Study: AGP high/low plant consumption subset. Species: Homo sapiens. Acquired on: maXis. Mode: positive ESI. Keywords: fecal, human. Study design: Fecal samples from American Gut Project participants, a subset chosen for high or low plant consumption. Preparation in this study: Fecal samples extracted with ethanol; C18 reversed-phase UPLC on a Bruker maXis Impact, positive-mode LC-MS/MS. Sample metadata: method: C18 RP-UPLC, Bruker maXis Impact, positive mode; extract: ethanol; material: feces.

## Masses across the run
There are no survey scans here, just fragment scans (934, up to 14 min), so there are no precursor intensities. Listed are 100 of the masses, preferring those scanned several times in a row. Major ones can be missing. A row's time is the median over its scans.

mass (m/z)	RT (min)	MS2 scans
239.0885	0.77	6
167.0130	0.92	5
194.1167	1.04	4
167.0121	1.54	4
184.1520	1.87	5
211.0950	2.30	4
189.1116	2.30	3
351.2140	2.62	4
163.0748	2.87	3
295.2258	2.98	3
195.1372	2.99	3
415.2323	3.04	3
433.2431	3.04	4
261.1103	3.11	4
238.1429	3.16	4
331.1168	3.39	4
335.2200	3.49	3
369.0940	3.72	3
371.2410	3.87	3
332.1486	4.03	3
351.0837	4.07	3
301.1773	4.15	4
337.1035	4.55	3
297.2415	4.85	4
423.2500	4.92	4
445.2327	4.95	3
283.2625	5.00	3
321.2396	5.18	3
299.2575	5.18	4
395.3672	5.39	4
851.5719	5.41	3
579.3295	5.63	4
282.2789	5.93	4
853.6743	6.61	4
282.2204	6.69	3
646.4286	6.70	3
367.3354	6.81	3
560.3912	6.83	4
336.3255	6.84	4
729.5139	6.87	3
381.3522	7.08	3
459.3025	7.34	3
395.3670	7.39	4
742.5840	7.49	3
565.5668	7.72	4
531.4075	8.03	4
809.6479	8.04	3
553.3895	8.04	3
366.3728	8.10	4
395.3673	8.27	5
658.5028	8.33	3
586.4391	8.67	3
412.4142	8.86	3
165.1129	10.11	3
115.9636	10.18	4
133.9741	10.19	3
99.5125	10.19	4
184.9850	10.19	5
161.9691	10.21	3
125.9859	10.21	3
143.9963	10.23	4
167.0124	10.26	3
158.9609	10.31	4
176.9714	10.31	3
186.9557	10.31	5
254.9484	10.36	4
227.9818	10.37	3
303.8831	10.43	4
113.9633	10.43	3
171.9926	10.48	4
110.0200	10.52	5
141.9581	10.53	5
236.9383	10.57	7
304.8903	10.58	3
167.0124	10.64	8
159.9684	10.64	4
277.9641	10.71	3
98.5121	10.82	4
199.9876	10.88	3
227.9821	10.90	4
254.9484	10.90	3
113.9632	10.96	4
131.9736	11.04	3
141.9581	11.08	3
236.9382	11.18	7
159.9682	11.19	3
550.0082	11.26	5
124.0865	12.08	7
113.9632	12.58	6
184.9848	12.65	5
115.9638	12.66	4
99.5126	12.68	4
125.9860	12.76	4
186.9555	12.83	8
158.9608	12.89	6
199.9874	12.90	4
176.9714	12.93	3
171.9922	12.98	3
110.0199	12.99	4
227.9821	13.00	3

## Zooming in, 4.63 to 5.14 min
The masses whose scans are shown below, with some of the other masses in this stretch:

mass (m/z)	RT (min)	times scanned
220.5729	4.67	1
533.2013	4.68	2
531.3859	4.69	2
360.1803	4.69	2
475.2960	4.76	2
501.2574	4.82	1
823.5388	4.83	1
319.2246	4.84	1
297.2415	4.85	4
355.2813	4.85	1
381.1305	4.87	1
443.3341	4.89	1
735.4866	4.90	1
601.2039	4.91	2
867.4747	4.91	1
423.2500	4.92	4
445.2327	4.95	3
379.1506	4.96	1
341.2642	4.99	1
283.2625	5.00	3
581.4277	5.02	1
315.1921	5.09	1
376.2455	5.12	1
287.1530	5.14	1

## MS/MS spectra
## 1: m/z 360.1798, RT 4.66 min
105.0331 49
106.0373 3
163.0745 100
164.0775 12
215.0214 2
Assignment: [M+NH4]+ of C20H22O5; best candidate, uncertain: Di(propylene glycol) dibenzoate, CC(COCC(C)OC(=O)c1ccccc1)OC(=O)c1ccccc1.
Candidates for C20H22O5 [M+NH4]+, with the chance of each:
- Di(propylene glycol) dibenzoate, CC(COCC(C)OC(=O)c1ccccc1)OC(=O)c1ccccc1 (0.63)
- 2-(2-benzoyloxypropoxy)propyl benzoate, CC(COC(=O)c1ccccc1)OCC(C)OC(=O)c1ccccc1 (0.14)
- 2-(1-benzoyloxypropan-2-yloxy)propyl benzoate, CC(COC(=O)c1ccccc1)OC(C)COC(=O)c1ccccc1 (0.06)
- 3-(3-benzoyloxypropoxy)propyl benzoate, O=C(OCCCOCCCOC(=O)c1ccccc1)c1ccccc1 (0.04)
- not listed (0.13)
Fragment ions:
- 105.0331: C7H5O+
- 163.0745: C10H11O2+

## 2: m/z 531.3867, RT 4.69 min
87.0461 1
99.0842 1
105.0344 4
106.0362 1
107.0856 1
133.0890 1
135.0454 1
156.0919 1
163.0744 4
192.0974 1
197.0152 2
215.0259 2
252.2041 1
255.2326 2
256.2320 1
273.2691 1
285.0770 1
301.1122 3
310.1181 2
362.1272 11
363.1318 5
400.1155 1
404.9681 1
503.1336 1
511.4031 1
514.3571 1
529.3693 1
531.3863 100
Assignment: Unknown.

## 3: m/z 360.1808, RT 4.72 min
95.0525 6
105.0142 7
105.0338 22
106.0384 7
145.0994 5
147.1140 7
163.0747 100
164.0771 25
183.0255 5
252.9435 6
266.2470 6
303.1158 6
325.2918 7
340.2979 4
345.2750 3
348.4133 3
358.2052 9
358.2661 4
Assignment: Tentative composition C20H26NO5+. Another ion of the same compound would help confirm this.
Fragment ions:
- 105.0338: C7H5O+
- 163.0747: C10H11O2+

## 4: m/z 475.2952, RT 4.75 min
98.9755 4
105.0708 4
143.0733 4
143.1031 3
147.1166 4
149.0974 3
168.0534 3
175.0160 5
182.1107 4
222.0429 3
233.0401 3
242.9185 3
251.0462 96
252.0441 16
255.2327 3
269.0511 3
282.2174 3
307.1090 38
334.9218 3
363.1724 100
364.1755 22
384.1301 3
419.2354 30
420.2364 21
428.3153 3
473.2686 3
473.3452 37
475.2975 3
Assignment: [M+H]+ of C28H43O4P; best candidate, uncertain: bis(2,4-ditert-butylphenyl) hydrogen phosphate, CC(C)(C)c1ccc(OP(=O)(O)Oc2ccc(C(C)(C)C)cc2C(C)(C)C)c(C(C)(C)C)c1.
Candidates for C28H43O4P [M+H]+, with the chance of each:
- bis(2,4-ditert-butylphenyl) hydrogen phosphate, CC(C)(C)c1ccc(OP(=O)(O)Oc2ccc(C(C)(C)C)cc2C(C)(C)C)c(C(C)(C)C)c1 (0.52)
- not listed (0.48)
Fragment ions:
- 147.1166: C11H15+
- 175.0160: C6H8O4P+
- 251.0462: C12H12O4P+
- 307.1090: C16H20O4P+
- 363.1724: C20H28O4P+
- 419.2354: C24H36O4P+ loss of C4H8
- 475.2975: precursor

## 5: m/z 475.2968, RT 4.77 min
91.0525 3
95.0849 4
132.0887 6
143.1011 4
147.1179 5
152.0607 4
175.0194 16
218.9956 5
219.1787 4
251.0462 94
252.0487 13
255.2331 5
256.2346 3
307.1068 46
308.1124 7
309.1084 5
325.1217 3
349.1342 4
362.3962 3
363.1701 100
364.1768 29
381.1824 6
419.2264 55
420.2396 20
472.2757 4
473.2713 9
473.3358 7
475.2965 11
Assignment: Likely formula C28H43O4P ([M+H]+, ion C28H44O4P+). A better scan would help confirm this.
Candidates for C28H43O4P [M+H]+, with the chance of each:
- bis(2,4-ditert-butylphenyl) hydrogen phosphate, CC(C)(C)c1ccc(OP(=O)(O)Oc2ccc(C(C)(C)C)cc2C(C)(C)C)c(C(C)(C)C)c1 (0.48)
- not listed (0.52)
Fragment ions:
- 95.0849: C7H11+
- 251.0462: C12H12O4P+
- 363.1701: C20H28O4P+
- 420.2396: C24H37O4P+•
- 475.2965: precursor

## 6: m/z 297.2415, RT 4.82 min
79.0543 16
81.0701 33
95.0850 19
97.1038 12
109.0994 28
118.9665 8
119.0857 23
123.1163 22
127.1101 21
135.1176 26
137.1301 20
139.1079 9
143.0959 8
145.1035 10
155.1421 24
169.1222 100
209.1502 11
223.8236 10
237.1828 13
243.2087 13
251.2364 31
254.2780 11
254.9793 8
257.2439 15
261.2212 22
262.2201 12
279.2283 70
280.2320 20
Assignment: Likely formula C18H32O3 ([M+H]+, ion C18H33O3+). A better scan would help confirm this.
Fragment ions:
- 79.0543: C6H7+
- 81.0701: C6H9+
- 95.0850: C7H11+
- 119.0857: C9H11+
- 123.1163: C9H15+
- 155.1421: C10H19O+
- 169.1222: C10H17O2+
- 251.2364: C17H31O+ loss of CH2O2
- 261.2212: C18H29O+ loss of 2 H2O

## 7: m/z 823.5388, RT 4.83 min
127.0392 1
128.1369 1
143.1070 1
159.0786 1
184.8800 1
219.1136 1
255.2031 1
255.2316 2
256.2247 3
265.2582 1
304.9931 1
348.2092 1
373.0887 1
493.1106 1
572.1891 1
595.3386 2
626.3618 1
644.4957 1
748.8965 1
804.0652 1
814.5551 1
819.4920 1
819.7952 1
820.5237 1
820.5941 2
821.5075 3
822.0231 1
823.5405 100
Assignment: No annotation.

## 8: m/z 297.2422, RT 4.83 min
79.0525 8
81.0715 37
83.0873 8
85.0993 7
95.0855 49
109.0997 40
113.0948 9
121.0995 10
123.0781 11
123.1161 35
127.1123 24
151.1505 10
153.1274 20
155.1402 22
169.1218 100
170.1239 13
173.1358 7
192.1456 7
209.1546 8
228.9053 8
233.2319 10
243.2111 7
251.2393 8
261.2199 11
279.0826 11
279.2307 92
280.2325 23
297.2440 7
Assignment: Likely formula C18H32O3 ([M+H]+, ion C18H33O3+). A better scan would help confirm this.
Fragment ions:
- 95.0855: C7H11+
- 123.1161: C9H15+
- 127.1123: C8H15O+
- 153.1274: C10H17O+
- 169.1218: C10H17O2+
- 243.2111: C18H27+ loss of 3 H2O
- 261.2199: C18H29O+ loss of 2 H2O
- 279.2307: C18H31O2+ loss of H2O
- 297.2440: precursor

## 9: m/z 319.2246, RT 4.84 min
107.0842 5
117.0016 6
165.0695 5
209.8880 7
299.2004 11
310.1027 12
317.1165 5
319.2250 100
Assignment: Comes out with scan 6, and together they fit one molecule, C18H32O3, as [M+H]+ there and [M+Na]+ here. So this ion is probably C18H32NaO3+.

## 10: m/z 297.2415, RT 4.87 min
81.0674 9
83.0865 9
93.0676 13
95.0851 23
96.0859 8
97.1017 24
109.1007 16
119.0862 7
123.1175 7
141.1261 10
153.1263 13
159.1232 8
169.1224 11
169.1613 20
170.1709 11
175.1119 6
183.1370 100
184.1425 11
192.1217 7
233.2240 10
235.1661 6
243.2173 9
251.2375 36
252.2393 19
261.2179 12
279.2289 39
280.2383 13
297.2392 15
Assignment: Likely formula C18H32O3 ([M+H]+, ion C18H33O3+). A better scan would help confirm this.
Fragment ions:
- 95.0851: C7H11+
- 97.1017: C7H13+
- 109.1007: C8H13+
- 119.0862: C9H11+
- 123.1175: C9H15+
- 153.1263: C10H17O+
- 169.1224: C10H17O2+
- 183.1370: C11H19O2+
- 251.2375: C17H31O+ loss of CH2O2
- 297.2392: precursor

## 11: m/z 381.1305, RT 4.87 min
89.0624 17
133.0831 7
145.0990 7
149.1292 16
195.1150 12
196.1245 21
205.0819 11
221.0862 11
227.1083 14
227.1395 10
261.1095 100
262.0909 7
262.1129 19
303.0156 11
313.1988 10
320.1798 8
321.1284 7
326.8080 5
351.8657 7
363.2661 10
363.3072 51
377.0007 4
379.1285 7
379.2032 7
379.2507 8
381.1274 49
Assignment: Tentative composition C20H22NaO6+.

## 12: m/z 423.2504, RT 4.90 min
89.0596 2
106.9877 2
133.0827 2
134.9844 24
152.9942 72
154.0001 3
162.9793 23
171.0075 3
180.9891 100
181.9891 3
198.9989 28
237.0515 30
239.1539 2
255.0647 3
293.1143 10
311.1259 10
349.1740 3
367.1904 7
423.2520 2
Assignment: [M+H]+ of C20H39O7P, probably dibutyl 2-dibutoxyphosphorylbutanedioate, CCCCOC(=O)CC(C(=O)OCCCC)P(=O)(OCCCC)OCCCC.
Candidates for C20H39O7P [M+H]+, with the chance of each:
- dibutyl 2-dibutoxyphosphorylbutanedioate, CCCCOC(=O)CC(C(=O)OCCCC)P(=O)(OCCCC)OCCCC (0.76)
- not listed (0.24)
Fragment ions:
- 134.9844: C3H4O4P+
- 152.9942: C3H6O5P+
- 162.9793: C4H4O5P+
- 180.9891: C4H6O6P+
- 198.9989: C4H8O7P+
- 237.0515: C8H14O6P+
- 293.1143: C12H22O6P+
- 311.1259: C12H24O7P+
- 423.2520: precursor

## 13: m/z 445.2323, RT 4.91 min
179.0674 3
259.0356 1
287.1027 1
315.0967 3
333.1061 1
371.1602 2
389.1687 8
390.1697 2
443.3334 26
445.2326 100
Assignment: Elutes with scan 12, and the two masses fit one molecule, C20H39O7P, as [M+H]+ there and [M+Na]+ here. So this ion is probably C20H39NaO7P+.

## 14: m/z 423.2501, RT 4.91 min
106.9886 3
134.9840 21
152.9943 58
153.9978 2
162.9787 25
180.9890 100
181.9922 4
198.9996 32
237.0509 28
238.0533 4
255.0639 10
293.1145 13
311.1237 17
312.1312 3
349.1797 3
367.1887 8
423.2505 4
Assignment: [M+H]+ of C20H39O7P, probably dibutyl 2-dibutoxyphosphorylbutanedioate, CCCCOC(=O)CC(C(=O)OCCCC)P(=O)(OCCCC)OCCCC.
Candidates for C20H39O7P [M+H]+, with the chance of each:
- dibutyl 2-dibutoxyphosphorylbutanedioate, CCCCOC(=O)CC(C(=O)OCCCC)P(=O)(OCCCC)OCCCC (0.76)
- not listed (0.24)
Fragment ions:
- 134.9840: C3H4O4P+
- 152.9943: C3H6O5P+
- 162.9787: C4H4O5P+
- 180.9890: C4H6O6P+
- 198.9996: C4H8O7P+
- 237.0509: C8H14O6P+
- 293.1145: C12H22O6P+
- 311.1237: C12H24O7P+
- 367.1887: C16H32O7P+ loss of C4H8
- 423.2505: precursor

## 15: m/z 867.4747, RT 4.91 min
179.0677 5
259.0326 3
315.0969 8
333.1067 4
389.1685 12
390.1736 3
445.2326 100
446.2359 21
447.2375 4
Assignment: Comes out with scan 12, and the two masses fit one molecule, C20H39O7P, as [M+H]+ there and [2M+Na]+ here. So this ion is probably C40H78NaO14P2+.
Fragment ions:
- 179.0677: C8H12NaO3+
- 333.1067: C12H23NaO7P+
- 389.1685: C16H31NaO7P+

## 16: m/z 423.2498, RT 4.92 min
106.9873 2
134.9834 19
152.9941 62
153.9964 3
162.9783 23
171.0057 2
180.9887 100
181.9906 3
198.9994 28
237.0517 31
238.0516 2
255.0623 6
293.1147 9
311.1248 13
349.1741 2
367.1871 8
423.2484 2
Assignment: [M+H]+ of C20H39O7P, probably dibutyl 2-dibutoxyphosphorylbutanedioate, CCCCOC(=O)CC(C(=O)OCCCC)P(=O)(OCCCC)OCCCC.
Candidates for C20H39O7P [M+H]+, with the chance of each:
- dibutyl 2-dibutoxyphosphorylbutanedioate, CCCCOC(=O)CC(C(=O)OCCCC)P(=O)(OCCCC)OCCCC (0.76)
- not listed (0.24)
Fragment ions:
- 134.9834: C3H4O4P+
- 152.9941: C3H6O5P+
- 162.9783: C4H4O5P+
- 180.9887: C4H6O6P+
- 198.9994: C4H8O7P+
- 237.0517: C8H14O6P+
- 255.0623: C8H16O7P+
- 293.1147: C12H22O6P+
- 311.1248: C12H24O7P+
- 367.1871: C16H32O7P+ loss of C4H8
- 423.2484: precursor

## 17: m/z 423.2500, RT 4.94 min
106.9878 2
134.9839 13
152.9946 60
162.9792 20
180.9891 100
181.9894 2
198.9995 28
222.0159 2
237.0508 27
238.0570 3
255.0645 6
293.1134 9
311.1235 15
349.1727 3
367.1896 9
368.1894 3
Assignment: [M+H]+ of C20H39O7P, probably dibutyl 2-dibutoxyphosphorylbutanedioate, CCCCOC(=O)CC(C(=O)OCCCC)P(=O)(OCCCC)OCCCC.
Candidates for C20H39O7P [M+H]+, with the chance of each:
- dibutyl 2-dibutoxyphosphorylbutanedioate, CCCCOC(=O)CC(C(=O)OCCCC)P(=O)(OCCCC)OCCCC (0.76)
- not listed (0.24)
Fragment ions:
- 134.9839: C3H4O4P+
- 152.9946: C3H6O5P+
- 162.9792: C4H4O5P+
- 180.9891: C4H6O6P+
- 198.9995: C4H8O7P+
- 237.0508: C8H14O6P+
- 293.1134: C12H22O6P+
- 311.1235: C12H24O7P+

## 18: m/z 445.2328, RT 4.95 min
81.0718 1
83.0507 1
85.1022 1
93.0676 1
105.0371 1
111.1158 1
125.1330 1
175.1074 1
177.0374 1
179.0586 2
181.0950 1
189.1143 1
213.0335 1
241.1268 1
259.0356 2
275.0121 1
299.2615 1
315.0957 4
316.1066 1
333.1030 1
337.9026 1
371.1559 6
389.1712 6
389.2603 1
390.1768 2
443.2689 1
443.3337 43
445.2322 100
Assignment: Appears at about the same time as scan 12, and together they fit one molecule, C20H39O7P, as [M+H]+ there and [M+Na]+ here. So this ion is probably C20H39NaO7P+.

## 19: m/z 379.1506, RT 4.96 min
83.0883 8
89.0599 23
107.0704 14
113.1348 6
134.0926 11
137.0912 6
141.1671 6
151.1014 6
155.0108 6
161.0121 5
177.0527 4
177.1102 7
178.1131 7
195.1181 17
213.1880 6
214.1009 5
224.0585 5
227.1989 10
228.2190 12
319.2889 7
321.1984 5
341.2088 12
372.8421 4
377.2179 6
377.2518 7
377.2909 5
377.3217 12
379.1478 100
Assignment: Unknown.

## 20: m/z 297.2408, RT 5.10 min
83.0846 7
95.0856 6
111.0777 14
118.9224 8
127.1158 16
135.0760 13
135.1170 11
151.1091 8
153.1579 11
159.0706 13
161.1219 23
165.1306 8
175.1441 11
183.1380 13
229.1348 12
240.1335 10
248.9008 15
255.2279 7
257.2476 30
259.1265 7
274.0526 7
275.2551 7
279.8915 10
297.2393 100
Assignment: No annotation.

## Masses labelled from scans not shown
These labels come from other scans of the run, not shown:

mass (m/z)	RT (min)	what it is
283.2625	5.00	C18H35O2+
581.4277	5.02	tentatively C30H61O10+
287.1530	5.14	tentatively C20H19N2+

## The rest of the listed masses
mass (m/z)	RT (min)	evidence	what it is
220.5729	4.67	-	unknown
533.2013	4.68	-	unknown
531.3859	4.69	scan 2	unknown
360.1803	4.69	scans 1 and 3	tentatively Di(propylene glycol) dibenzoate, C20H22O5 [M+NH4]+, usually a lab contaminant
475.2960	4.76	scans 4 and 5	tentatively bis(2,4-ditert-butylphenyl) hydrogen phosphate, C28H43O4P [M+H]+, usually a lab contaminant
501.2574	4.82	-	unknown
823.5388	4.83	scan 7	unknown
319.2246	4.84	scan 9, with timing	probably [M+Na]+ of the molecule that gives 297.2415 (C18H32O3)
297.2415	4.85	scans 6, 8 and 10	probably C18H32O3 [M+H]+
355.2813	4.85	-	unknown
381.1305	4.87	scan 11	tentatively C20H22NaO6+
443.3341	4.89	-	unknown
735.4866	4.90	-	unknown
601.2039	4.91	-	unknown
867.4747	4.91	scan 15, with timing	probably [2M+Na]+ of the molecule that gives 423.2500 (likely dibutyl 2-dibutoxyphosphorylbutanedioate), usually a lab contaminant
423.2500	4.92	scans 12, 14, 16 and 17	likely dibutyl 2-dibutoxyphosphorylbutanedioate, C20H39O7P [M+H]+, usually a lab contaminant
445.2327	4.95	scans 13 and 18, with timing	probably [M+Na]+ of the molecule that gives 423.2500 (likely dibutyl 2-dibutoxyphosphorylbutanedioate), usually a lab contaminant
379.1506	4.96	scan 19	unknown
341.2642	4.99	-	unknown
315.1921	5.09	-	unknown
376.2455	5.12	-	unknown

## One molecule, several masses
- At 4.85 min, 2 masses probably come from one molecule, C18H32O3: 297.2415 [M+H]+ and 319.2246 [M+Na]+.
- At 4.92 min, 3 masses probably come from one molecule, likely dibutyl 2-dibutoxyphosphorylbutanedioate (C20H39O7P), usually a lab contaminant: 423.2500 [M+H]+, 445.2327 [M+Na]+ and 867.4747 [2M+Na]+.